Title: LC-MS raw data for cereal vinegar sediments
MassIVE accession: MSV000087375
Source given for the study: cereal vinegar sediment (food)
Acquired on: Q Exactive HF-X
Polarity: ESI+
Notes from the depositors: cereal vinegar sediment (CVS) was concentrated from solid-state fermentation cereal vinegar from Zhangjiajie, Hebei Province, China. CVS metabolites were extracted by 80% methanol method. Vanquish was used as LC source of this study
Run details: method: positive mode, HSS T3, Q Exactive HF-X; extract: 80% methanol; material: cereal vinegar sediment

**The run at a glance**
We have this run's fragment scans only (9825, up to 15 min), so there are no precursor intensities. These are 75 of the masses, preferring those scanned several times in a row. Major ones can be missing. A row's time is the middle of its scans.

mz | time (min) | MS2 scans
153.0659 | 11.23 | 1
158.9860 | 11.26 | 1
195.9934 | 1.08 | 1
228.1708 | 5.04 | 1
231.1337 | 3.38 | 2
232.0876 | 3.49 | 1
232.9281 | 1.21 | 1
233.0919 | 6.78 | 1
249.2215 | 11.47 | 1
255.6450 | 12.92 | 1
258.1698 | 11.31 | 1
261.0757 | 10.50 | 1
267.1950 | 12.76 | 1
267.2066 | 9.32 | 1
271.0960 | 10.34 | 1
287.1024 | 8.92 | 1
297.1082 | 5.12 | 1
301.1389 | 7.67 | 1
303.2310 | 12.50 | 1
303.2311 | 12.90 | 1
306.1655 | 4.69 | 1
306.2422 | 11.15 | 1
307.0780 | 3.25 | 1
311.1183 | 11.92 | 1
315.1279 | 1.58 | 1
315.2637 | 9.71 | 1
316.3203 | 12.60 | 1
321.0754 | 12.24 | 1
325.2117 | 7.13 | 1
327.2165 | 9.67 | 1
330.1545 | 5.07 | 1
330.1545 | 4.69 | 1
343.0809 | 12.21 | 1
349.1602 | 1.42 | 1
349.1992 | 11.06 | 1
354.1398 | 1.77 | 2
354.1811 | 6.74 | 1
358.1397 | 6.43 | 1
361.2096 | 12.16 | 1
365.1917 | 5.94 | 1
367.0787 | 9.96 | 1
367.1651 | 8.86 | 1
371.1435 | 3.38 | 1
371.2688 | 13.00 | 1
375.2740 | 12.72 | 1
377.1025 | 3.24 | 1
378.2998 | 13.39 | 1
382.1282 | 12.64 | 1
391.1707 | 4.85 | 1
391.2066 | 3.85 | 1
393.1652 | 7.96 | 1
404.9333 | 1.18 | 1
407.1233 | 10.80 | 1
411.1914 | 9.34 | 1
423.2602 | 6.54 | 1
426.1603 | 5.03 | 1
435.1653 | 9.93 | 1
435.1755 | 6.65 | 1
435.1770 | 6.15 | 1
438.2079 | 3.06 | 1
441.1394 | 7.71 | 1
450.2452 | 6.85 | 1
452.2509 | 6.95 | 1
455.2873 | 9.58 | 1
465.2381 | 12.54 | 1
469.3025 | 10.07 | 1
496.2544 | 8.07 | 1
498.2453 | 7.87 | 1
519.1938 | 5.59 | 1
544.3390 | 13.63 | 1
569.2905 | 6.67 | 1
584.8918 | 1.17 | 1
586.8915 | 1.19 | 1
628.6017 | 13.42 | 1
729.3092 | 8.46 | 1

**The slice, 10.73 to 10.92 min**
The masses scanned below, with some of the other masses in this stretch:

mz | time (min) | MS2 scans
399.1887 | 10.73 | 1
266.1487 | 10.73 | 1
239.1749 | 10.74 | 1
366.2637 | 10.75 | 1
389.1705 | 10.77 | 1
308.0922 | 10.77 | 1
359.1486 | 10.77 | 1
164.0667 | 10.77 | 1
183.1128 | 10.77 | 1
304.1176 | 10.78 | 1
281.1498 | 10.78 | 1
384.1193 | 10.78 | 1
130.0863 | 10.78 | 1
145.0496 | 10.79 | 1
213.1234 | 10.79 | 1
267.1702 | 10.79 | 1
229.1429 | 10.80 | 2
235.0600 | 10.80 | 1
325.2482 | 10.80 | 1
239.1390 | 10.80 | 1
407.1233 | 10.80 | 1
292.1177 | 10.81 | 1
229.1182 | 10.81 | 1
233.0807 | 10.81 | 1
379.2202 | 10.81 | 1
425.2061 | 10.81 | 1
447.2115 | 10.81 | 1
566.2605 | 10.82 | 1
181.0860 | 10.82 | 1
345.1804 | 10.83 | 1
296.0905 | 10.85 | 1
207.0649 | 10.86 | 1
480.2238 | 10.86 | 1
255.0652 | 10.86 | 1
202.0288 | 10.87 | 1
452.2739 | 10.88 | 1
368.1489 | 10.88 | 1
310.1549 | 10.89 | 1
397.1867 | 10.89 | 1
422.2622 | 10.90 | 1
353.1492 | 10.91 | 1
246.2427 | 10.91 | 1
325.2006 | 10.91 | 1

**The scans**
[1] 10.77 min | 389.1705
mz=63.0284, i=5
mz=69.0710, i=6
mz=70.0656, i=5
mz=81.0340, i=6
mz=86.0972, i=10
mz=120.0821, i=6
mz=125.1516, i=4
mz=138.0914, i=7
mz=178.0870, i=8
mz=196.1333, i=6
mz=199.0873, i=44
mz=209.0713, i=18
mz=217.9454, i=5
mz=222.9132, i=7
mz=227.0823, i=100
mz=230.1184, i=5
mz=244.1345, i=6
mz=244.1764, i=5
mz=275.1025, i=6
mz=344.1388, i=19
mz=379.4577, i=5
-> Ranked ion formulas (unconfirmed): C20H25N2O6+ 0.53. Top candidate: [M+H]+ of C20H24N2O6. Assuming C20H25N2O6+: assigned product ions: 244.1345 C15H18NO2+, 230.1184 C14H16NO2+, 227.0823 C13H11N2O2+, 209.0713 C13H9N2O+, 199.0873 C12H11N2O+, 196.1333 C11H18NO2+, 178.0870 C10H12NO2+, 138.0914 C8H12NO+, 120.0821 C8H10N+, 86.0972 C5H12N+, 81.0340 C5H5O+, 70.0656 C4H8N+, 69.0710 C5H9+.

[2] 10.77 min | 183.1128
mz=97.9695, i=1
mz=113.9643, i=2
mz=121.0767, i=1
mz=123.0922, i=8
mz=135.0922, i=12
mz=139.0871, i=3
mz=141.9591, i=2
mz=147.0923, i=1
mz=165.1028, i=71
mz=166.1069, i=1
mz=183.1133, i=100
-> Ion formula C9H15N2O2+; adduct and structure open.
Fragment ions: 123.0922 C7H11N2+ (loss of C2H4O2) | 135.0922 C8H11N2+ (loss of CH4O2) | 139.0871 C7H11N2O+ (loss of C2H4O) | 165.1028 C9H13N2O+ (loss of H2O) | 183.1133 precursor

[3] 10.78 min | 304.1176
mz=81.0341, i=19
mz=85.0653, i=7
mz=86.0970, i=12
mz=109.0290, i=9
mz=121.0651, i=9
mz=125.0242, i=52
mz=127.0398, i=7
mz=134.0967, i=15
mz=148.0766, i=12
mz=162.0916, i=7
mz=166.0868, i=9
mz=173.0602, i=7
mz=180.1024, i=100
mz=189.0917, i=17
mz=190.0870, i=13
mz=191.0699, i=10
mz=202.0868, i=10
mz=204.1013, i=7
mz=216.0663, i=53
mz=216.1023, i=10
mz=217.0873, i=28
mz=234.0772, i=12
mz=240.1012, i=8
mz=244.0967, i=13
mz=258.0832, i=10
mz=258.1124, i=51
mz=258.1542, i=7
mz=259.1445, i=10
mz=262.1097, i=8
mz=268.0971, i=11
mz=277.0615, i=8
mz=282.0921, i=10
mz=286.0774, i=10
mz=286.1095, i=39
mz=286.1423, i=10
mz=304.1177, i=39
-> Ion formula probably C16H18NO5+.
Fragment ions: 81.0341 C5H5O+ | 85.0653 C5H9O+ | 86.0970 C5H12N+ | 109.0290 C6H5O2+ (loss of C10H13NO3) | 121.0651 C8H9O+ (loss of C8H9NO4) | 125.0242 C6H5O3+ (loss of C10H13NO2) | 127.0398 C6H7O3+ (loss of C10H11NO2) | 134.0967 C9H12N+ (loss of C7H6O5) | 148.0766 C9H10NO+ (loss of C7H8O4) | 162.0916 C10H12NO+ (loss of C6H6O4) | 166.0868 C9H12NO2+ (loss of C7H6O3) | 173.0602 C11H9O2+ (loss of C5H9NO3) | 180.1024 C10H14NO2+ (loss of C6H4O3) | 189.0917 C12H13O2+ (loss of C4H5NO3) | 190.0870 C11H12NO2+ (loss of C5H6O3) | 202.0868 C12H12NO2+ (loss of C4H6O3) | 216.0663 C12H10NO3+ (loss of C4H8O2) | 216.1023 C13H14NO2+ (loss of C3H4O3) | 217.0873 C13H13O3+ (loss of C3H5NO2) | 234.0772 C12H12NO4+ (loss of C4H6O) | 268.0971 C16H14NO3+ (loss of 2 H2O) | 286.1095 C16H16NO4+ (loss of H2O) | 304.1177 precursor

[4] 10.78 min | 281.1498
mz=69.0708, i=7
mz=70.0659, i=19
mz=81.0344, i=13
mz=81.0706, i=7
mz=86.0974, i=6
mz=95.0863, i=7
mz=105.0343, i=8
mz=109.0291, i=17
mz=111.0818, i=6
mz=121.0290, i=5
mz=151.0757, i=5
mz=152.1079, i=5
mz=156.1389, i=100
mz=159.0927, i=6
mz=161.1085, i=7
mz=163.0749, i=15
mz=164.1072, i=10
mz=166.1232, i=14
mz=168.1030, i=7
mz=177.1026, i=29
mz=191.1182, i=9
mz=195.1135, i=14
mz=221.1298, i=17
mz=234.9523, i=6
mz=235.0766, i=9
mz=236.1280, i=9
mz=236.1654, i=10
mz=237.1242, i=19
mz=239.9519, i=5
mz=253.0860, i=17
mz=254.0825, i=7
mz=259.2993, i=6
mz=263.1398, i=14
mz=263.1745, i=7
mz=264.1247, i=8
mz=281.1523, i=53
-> Ion formula probably C14H21N2O4+.
Fragment ions: 69.0708 C5H9+ | 70.0659 C4H8N+ | 81.0344 C5H5O+ | 81.0706 C6H9+ | 86.0974 C5H12N+ (loss of C9H9NO4) | 95.0863 C7H11+ (loss of C7H10N2O4) | 105.0343 C7H5O+ (loss of C7H16N2O3) | 109.0291 C6H5O2+ (loss of C8H16N2O2) | 111.0818 C7H11O+ (loss of C7H10N2O3) | 121.0290 C7H5O2+ (loss of C7H16N2O2) | 151.0757 C9H11O2+ (loss of C5H10N2O2) | 152.1079 C9H14NO+ (loss of C5H7NO3) | 156.1389 C9H18NO+ (loss of C5H3NO3) | 159.0927 C10H11N2+ (loss of C4H10O4) | 161.1085 C10H13N2+ (loss of C4H8O4) | 164.1072 C10H14NO+ (loss of C4H7NO3) | 166.1232 C10H16NO+ (loss of C4H5NO3) | 168.1030 C9H14NO2+ (loss of C5H7NO2) | 177.1026 C10H13N2O+ (loss of C4H8O3) | 191.1182 C11H15N2O+ (loss of C3H6O3) | 195.1135 C10H15N2O2+ (loss of C4H6O2) | 221.1298 C12H17N2O2+ (loss of C2H4O2) | 237.1242 C12H17N2O3+ (loss of C2H4O) | 263.1398 C14H19N2O3+ (loss of H2O) | 264.1247 C14H18NO4+ (loss of NH3) | 281.1523 precursor

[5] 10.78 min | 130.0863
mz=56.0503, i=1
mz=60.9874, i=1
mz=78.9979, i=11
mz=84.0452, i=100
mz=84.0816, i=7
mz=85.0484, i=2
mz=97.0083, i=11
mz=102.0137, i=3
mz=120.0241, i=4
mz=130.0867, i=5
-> Ion formula C6H12NO2+; adduct and structure open.
Fragment ions: 84.0452 C4H6NO+ (loss of C2H6O) | 84.0816 C5H10N+ (loss of CH2O2) | 130.0867 precursor

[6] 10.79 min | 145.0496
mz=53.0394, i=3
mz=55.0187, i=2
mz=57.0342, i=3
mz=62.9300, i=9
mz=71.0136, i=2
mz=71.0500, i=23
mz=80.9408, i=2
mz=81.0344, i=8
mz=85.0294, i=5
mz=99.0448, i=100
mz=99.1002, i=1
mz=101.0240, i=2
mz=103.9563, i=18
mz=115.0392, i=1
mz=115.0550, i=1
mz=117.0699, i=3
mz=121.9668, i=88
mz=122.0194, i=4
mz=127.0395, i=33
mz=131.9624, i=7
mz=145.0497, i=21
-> Ion formula C6H9O4+; adduct and structure open.
Fragment ions: 71.0500 C4H7O+ (loss of C2H2O3) | 81.0344 C5H5O+ (loss of CH2O2 + H2O) | 85.0294 C4H5O2+ (loss of C2H4O2) | 99.0448 C5H7O2+ (loss of CH2O2) | 127.0395 C6H7O3+ (loss of H2O) | 145.0497 precursor

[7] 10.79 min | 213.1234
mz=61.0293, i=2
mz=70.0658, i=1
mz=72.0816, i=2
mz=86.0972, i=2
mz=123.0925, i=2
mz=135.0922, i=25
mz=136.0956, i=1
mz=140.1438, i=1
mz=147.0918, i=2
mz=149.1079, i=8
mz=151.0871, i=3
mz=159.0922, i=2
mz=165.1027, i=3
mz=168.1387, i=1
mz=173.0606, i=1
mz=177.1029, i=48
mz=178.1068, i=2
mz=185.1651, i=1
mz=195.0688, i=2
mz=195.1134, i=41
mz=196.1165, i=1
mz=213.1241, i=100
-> Likely formula C10H16N2O3 ([M+H]+, ion C10H17N2O3+). Class: Diazines.
Fragment ions: 61.0293 C2H5O2+ (loss of C8H12N2O) | 72.0816 C4H10N+ (loss of C6H7NO3) | 86.0972 C5H12N+ (loss of C5H5NO3) | 135.0922 C8H11N2+ (loss of C2H6O3) | 149.1079 C9H13N2+ (loss of CH2O2 + H2O) | 151.0871 C8H11N2O+ (loss of C2H6O2) | 165.1027 C9H13N2O+ (loss of CH4O2) | 177.1029 C10H13N2O+ (loss of 2 H2O) | 195.1134 C10H15N2O2+ (loss of H2O) | 213.1241 precursor
Candidates for C10H16N2O3 [M+H]+, with the chance of each: Cc1cnc(C)c(CC(O)C(O)CO)n1 (in silico), p=8% | 4-(5,6-dimethylpyrazin-2-yl)butane-1,2,3-triol, Cc1ncc(CC(O)C(O)CO)nc1C, p=7% | Cc1cnc(CC(O)C(O)CO)c(C)n1 (in silico), p=4% | something else, p=81%

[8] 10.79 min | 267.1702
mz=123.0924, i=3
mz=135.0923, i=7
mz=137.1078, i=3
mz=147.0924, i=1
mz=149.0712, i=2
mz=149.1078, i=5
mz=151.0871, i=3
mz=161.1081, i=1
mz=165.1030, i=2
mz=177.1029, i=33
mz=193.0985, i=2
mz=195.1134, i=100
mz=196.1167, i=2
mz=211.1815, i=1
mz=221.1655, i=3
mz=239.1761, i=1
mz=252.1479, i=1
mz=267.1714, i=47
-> Likely formula C14H22N2O3 ([M+H]+, ion C14H23N2O3+).
Fragment ions: 135.0923 C8H11N2+ (loss of C6H12O3) | 149.1078 C9H13N2+ (loss of C5H10O3) | 177.1029 C10H13N2O+ (loss of C4H10O2) | 195.1134 C10H15N2O2+ (loss of C4H8O) | 267.1714 precursor

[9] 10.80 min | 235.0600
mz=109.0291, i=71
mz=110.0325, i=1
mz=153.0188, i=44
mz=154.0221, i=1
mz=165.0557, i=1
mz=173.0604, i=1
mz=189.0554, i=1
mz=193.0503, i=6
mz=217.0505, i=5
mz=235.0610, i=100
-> Likely formula C12H10O5 ([M+H]+, ion C12H11O5+).
Fragment ions: 109.0291 C6H5O2+ (loss of C6H6O3) | 153.0188 C7H5O4+ (loss of C5H6O) | 193.0503 C10H9O4+ (loss of C2H2O) | 217.0505 C12H9O4+ (loss of H2O) | 235.0610 precursor

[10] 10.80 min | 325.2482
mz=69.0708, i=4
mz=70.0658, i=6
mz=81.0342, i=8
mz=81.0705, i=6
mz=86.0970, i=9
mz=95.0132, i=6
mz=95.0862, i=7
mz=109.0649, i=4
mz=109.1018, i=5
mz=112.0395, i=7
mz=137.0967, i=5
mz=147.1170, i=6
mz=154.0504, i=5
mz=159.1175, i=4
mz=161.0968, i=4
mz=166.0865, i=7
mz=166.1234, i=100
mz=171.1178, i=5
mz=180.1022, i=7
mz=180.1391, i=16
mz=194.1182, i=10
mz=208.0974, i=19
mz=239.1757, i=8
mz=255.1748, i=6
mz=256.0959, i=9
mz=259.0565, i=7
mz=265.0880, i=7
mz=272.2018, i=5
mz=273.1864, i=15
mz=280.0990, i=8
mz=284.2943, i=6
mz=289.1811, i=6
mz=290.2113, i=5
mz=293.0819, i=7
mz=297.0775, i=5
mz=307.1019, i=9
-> Likely formula C18H32N2O3 ([M+H]+, ion C18H33N2O3+).
Fragment ions: 69.0708 C5H9+ | 70.0658 C4H8N+ | 81.0342 C5H5O+ | 81.0705 C6H9+ | 86.0970 C5H12N+ | 95.0132 C5H3O2+ | 95.0862 C7H11+ | 109.0649 C7H9O+ | 109.1018 C8H13+ | 112.0395 C5H6NO2+ | 137.0967 C9H13O+ (loss of C9H20N2O2) | 147.1170 C11H15+ (loss of C7H18N2O3) | 154.0504 C7H8NO3+ (loss of C11H25N) | 159.1175 C12H15+ | 161.0968 C11H13O+ | 166.0865 C9H12NO2+ (loss of C9H21NO) | 166.1234 C10H16NO+ (loss of C8H17NO2) | 171.1178 C13H15+ | 180.1022 C10H14NO2+ (loss of C8H19NO) | 180.1391 C11H18NO+ (loss of C7H15NO2) | 194.1182 C11H16NO2+ (loss of C7H17NO) | 239.1757 C13H23N2O2+ (loss of C5H10O) | 272.2018 C18H26NO+ (loss of 2 H2O + NH3)

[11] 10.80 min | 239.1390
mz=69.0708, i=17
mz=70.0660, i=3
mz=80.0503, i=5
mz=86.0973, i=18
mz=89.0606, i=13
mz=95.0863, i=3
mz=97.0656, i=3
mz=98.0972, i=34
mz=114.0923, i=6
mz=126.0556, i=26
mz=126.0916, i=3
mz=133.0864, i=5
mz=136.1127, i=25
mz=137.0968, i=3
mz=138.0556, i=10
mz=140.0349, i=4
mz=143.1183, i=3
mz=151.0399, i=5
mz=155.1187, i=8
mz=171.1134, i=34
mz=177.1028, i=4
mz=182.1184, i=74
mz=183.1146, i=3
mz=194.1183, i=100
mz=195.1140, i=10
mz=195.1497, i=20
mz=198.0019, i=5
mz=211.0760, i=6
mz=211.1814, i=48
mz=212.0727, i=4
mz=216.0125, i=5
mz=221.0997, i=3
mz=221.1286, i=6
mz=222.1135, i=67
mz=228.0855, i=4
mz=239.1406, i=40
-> Likely formula C12H18N2O3 ([M+H]+, ion C12H19N2O3+).
Fragment ions: 69.0708 C5H9+ (loss of C7H10N2O3) | 80.0503 C5H6N+ (loss of C7H13NO3) | 86.0973 C5H12N+ (loss of C7H7NO3) | 98.0972 C6H12N+ (loss of C6H7NO3) | 114.0923 C6H12NO+ (loss of C6H7NO2) | 126.0556 C6H8NO2+ (loss of C6H11NO) | 136.1127 C9H14N+ (loss of C3H5NO3) | 138.0556 C7H8NO2+ (loss of C5H11NO) | 151.0399 C8H7O3+ (loss of C4H12N2) | 155.1187 C8H15N2O+ (loss of C4H4O2) | 171.1134 C8H15N2O2+ (loss of C4H4O) | 182.1184 C10H16NO2+ (loss of C2H3NO) | 194.1183 C11H16NO2+ (loss of CH3NO) | 195.1140 C10H15N2O2+ (loss of C2H4O) | 195.1497 C11H19N2O+ (loss of CO2) | 221.1286 C12H17N2O2+ (loss of H2O) | 222.1135 C12H16NO3+ (loss of NH3) | 239.1406 precursor

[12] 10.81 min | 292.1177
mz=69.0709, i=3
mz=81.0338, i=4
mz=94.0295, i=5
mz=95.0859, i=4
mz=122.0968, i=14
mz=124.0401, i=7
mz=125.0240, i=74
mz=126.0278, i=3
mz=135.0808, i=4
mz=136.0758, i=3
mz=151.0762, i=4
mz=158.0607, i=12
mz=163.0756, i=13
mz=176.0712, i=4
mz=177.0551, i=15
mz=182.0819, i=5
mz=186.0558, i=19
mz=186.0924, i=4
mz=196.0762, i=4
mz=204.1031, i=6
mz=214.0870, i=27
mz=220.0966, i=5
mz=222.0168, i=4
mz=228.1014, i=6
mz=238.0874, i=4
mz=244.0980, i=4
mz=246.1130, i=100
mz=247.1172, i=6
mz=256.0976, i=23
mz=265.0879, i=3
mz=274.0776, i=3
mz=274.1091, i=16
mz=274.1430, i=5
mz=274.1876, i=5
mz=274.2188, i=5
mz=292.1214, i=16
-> Likely formula C15H17NO5 ([M+H]+, ion C15H18NO5+).
Fragment ions: 81.0338 C5H5O+ | 94.0295 C5H4NO+ (loss of C10H14O4) | 95.0859 C7H11+ (loss of C8H7NO5) | 122.0968 C8H12N+ (loss of C7H6O5) | 124.0401 C6H6NO2+ (loss of C9H12O3) | 125.0240 C6H5O3+ (loss of C9H13NO2) | 135.0808 C9H11O+ (loss of C6H7NO4) | 158.0607 C10H8NO+ (loss of C5H10O4) | 163.0756 C10H11O2+ (loss of C5H7NO3) | 177.0551 C10H9O3+ (loss of C5H9NO2) | 182.0819 C9H12NO3+ (loss of C6H6O2) | 186.0558 C11H8NO2+ (loss of C4H10O3) | 186.0924 C12H12NO+ (loss of C3H6O4) | 196.0762 C13H10NO+ | 204.1031 C12H14NO2+ (loss of C3H4O3) | 214.0870 C13H12NO2+ (loss of C2H6O3) | 238.0874 C15H12NO2+ (loss of 3 H2O) | 244.0980 C14H14NO3+ (loss of CH4O2) | 246.1130 C14H16NO3+ (loss of CH2O2) | 256.0976 C15H14NO3+ (loss of 2 H2O) | 274.1091 C15H16NO4+ (loss of H2O) | 292.1214 precursor

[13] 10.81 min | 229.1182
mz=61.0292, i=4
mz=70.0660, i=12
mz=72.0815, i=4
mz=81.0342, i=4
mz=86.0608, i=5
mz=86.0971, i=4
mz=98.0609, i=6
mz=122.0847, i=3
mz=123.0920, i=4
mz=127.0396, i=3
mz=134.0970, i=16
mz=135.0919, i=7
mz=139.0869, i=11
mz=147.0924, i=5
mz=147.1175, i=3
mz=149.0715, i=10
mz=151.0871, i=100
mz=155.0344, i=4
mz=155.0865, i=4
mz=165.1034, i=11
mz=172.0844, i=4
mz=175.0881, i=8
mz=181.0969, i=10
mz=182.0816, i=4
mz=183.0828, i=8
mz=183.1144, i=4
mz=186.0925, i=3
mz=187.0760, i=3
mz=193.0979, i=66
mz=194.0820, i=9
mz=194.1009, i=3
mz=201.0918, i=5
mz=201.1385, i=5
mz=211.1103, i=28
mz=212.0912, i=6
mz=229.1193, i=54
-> Likely formula C10H16N2O4 ([M+H]+, ion C10H17N2O4+). Class: Diazines.
Fragment ions: 70.0660 C4H8N+ (loss of C6H9NO4) | 81.0342 C5H5O+ (loss of C5H12N2O3) | 86.0608 C4H8NO+ (loss of C6H9NO3) | 98.0609 C5H8NO+ (loss of C5H9NO3) | 134.0970 C9H12N+ (loss of CH5NO4) | 135.0919 C8H11N2+ (loss of C2H6O4) | 139.0869 C7H11N2O+ (loss of C3H6O3) | 147.0924 C9H11N2+ | 149.0715 C8H9N2O+ | 151.0871 C8H11N2O+ (loss of C2H6O3) | 155.0344 C7H7O4+ (loss of C3H10N2) | 165.1034 C9H13N2O+ (loss of CH2O2 + H2O) | 175.0881 C10H11N2O+ (loss of 3 H2O) | 182.0816 C9H12NO3+ (loss of CH5NO) | 193.0979 C10H13N2O2+ (loss of 2 H2O) | 194.0820 C10H12NO3+ (loss of H2O + NH3) | 229.1193 precursor

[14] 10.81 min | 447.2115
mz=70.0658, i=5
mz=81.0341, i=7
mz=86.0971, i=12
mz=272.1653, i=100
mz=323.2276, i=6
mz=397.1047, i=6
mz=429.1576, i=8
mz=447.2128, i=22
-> By mass alone: 86.0971 C5H12N+, 81.0341 C5H5O+, 70.0658 C4H8N+. Ranked ion formulas (unconfirmed): C23H31N2O7+ 0.11.

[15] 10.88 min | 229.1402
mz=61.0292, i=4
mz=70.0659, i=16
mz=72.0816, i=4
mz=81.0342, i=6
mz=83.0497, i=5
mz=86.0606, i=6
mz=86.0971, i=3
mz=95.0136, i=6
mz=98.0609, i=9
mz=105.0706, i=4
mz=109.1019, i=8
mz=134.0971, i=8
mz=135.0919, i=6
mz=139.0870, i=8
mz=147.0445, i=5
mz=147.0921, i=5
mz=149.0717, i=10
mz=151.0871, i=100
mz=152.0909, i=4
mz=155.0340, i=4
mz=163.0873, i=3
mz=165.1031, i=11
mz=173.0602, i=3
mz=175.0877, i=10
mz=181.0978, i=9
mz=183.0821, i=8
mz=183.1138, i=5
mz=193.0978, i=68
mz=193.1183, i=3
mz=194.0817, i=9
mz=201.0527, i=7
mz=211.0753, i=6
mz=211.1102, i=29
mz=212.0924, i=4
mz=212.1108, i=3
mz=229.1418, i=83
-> No annotation.

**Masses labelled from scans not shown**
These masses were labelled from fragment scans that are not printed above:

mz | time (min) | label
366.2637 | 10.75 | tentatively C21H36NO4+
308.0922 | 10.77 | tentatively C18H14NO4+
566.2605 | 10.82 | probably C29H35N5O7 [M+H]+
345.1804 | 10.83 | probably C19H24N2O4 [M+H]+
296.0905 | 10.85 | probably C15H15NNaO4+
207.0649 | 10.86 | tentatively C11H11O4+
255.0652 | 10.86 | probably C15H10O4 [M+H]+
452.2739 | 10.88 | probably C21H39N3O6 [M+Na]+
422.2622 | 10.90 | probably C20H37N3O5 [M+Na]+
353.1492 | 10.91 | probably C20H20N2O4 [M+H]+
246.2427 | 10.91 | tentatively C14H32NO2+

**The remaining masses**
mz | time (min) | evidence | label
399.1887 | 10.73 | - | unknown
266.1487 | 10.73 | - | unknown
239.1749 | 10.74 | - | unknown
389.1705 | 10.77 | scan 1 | unknown
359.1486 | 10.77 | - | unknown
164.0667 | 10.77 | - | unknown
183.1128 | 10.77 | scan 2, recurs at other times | C9H15N2O2+ (perhaps background, or a peak's tail)
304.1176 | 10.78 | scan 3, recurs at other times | tentatively C16H18NO5+ (perhaps background, or a peak's tail)
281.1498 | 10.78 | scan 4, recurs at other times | tentatively C14H21N2O4+ (perhaps background, or a peak's tail)
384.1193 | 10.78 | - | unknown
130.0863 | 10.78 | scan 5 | C6H12NO2+
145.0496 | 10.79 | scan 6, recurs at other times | C6H9O4+ (perhaps background, or a peak's tail)
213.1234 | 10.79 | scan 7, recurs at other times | probably C10H16N2O3 [M+H]+ (perhaps background, or a peak's tail)
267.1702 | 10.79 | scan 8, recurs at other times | probably C14H22N2O3 [M+H]+ (perhaps background, or a peak's tail)
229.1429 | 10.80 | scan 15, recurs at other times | unknown (perhaps background, or a peak's tail)
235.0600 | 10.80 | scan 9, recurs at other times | probably C12H10O5 [M+H]+ (perhaps background, or a peak's tail)
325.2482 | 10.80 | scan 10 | probably C18H32N2O3 [M+H]+
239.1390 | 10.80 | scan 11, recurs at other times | probably C12H18N2O3 [M+H]+ (perhaps background, or a peak's tail)
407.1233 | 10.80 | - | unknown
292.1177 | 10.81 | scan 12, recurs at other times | probably C15H17NO5 [M+H]+ (perhaps background, or a peak's tail)
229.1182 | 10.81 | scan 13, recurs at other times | probably C10H16N2O4 [M+H]+ (perhaps background, or a peak's tail)
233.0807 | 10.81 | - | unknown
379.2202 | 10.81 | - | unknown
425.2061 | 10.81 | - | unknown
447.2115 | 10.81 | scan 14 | unknown
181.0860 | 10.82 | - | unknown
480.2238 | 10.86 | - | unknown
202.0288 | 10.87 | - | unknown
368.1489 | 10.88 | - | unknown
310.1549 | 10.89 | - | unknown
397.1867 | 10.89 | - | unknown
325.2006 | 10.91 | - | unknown